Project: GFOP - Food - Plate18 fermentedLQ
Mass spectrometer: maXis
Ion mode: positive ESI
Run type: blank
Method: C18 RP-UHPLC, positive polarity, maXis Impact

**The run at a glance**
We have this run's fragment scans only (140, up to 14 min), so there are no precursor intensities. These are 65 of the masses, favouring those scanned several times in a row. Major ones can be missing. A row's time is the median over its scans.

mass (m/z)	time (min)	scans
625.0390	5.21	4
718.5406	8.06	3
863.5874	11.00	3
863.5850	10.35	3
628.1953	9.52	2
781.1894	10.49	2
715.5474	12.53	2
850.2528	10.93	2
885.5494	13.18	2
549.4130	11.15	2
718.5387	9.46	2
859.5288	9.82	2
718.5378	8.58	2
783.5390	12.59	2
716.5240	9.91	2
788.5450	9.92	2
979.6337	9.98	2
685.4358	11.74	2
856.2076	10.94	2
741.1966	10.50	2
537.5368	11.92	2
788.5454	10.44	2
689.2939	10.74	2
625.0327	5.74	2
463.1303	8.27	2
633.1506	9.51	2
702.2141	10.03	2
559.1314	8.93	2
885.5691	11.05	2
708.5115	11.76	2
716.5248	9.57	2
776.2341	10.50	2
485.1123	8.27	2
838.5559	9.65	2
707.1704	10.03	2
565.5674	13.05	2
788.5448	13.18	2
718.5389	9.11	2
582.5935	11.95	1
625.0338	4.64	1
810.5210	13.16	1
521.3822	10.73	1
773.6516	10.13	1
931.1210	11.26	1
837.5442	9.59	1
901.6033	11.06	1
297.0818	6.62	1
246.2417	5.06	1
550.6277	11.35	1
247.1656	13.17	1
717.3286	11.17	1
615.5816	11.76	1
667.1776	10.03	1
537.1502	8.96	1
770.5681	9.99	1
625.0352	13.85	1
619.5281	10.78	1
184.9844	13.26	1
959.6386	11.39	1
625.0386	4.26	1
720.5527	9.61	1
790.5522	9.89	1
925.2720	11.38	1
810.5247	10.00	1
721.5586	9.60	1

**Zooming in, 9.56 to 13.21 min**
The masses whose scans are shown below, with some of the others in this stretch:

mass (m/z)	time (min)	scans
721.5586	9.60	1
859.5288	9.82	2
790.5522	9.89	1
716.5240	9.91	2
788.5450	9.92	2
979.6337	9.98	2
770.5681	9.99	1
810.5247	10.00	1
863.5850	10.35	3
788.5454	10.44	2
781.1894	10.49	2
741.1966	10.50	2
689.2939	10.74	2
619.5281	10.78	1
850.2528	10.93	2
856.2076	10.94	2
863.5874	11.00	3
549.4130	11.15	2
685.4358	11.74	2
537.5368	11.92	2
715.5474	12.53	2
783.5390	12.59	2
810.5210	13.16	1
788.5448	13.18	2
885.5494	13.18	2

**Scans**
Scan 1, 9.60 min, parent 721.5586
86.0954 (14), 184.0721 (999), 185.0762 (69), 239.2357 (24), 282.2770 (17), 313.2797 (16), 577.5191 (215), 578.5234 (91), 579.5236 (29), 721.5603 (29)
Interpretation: Probably PC 31:0, C39H78NO8P, as [M+H]+. What was isolated is the M+1 isotope of that ion. Confidence 0.86.

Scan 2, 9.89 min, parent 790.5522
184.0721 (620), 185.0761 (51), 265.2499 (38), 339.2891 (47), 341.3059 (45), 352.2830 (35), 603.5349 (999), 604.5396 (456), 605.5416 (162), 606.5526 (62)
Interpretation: A weak lead: PS 36:2, C42H78NO10P, [M+H]+. What was isolated is the M+2 isotope of that ion. Confidence 0.55.

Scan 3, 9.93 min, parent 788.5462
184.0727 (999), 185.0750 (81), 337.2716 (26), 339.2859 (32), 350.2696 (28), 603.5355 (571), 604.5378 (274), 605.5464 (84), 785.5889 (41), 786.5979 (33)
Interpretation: [M+H]+ of PS 36:2, C42H78NO10P (rule-based lipid annotation).
Annotated peaks: 605.5464: C39H73O4+ | 603.5355: C39H71O4+

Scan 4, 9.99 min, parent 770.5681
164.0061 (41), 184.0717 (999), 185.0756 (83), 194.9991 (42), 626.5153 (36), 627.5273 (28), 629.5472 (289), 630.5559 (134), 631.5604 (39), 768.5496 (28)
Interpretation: Composition C43H81NO8P+; not identified further.

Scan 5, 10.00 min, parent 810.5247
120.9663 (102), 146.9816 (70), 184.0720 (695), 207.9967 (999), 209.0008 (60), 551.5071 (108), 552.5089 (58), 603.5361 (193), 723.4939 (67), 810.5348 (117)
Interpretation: Comes out with scan 3, and together they fit one molecule, C42H78NO10P, as [M+H]+ there and [M+Na]+ here. That would make the ion C42H78NNaO10P+.
Annotated peaks: 810.5348: C42H78NNaO10P+ precursor | 552.5089: C36H67NNaO+ | 207.9967: C3H8NNaO6P+ | 146.9816: C2H5NaO4P+

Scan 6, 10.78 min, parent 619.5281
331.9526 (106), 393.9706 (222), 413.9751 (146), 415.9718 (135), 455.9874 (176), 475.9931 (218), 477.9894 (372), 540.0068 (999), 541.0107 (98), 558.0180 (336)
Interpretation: Composition C39H71O5+; not identified further. Much of the strong signal is not assigned to this ion.

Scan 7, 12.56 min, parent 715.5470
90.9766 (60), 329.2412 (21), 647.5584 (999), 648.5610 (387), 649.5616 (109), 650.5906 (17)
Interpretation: Formula candidates: C41H80O5PS+, score 0.12. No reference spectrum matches.

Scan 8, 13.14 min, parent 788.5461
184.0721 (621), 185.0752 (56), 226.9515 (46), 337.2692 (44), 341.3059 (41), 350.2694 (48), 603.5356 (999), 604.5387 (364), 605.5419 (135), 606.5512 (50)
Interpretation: Fragments are those of a phosphatidylserine. Mass fits PS 36:2, C42H78NO10P, as [M+H]+.
Annotated peaks: 603.5356: C39H71O4+ | 350.2694: C21H36NO3+ | 341.3059: C21H41O3+

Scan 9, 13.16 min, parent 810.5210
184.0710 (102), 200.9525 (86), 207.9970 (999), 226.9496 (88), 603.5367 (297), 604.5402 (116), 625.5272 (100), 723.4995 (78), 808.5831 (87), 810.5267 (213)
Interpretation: Comes out with scan 8, and the two masses fit one molecule, C42H78NO10P, as [M+H]+ there and [M+Na]+ here. A weak lead: PS 36:2, C42H78NO10P, [M+Na]+. Another ion of the same compound would help confirm this. Confidence 0.69.
Annotated peaks: 810.5267: C42H78NNaO10P+ precursor | 625.5272: C36H75NaO4P+ | 603.5367: C39H71O4+ | 207.9970: C3H8NNaO6P+

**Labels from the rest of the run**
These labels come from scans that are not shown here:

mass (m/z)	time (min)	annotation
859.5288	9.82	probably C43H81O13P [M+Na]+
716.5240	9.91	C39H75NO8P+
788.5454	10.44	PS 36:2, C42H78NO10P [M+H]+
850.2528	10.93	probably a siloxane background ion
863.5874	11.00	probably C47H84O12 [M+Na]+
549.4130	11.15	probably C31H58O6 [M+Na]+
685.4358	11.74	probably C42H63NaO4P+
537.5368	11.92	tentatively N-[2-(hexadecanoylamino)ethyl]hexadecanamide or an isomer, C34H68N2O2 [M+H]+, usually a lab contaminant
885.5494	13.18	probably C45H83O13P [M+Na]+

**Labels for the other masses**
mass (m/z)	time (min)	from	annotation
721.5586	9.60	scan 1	perhaps an isotope peak of C39H79NO8P+
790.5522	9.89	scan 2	perhaps an isotope peak of C42H79NO10P+
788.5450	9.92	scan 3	PS 36:2, C42H78NO10P [M+H]+
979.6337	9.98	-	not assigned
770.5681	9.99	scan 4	probably C43H81NO8P+
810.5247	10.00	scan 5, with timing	probably [M+Na]+ of the molecule that gives 788.5450 (PS 36:2)
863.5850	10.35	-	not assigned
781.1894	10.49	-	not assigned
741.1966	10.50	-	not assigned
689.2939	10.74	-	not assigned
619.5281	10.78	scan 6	probably C39H71O5+ (the spectrum may be mixed)
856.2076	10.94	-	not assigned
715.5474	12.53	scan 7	not assigned
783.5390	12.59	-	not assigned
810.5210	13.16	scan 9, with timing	probably [M+Na]+ of the molecule that gives 788.5448 (PS 36:2)
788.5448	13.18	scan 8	PS 36:2, C42H78NO10P [M+H]+

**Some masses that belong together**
- At 9.92 min, 2 masses probably come from one molecule, PS 36:2 (C42H78NO10P): 788.5450 [M+H]+ and 810.5247 [M+Na]+.
- At 13.18 min, 2 masses probably come from one molecule, PS 36:2 (C42H78NO10P): 788.5448 [M+H]+ and 810.5210 [M+Na]+.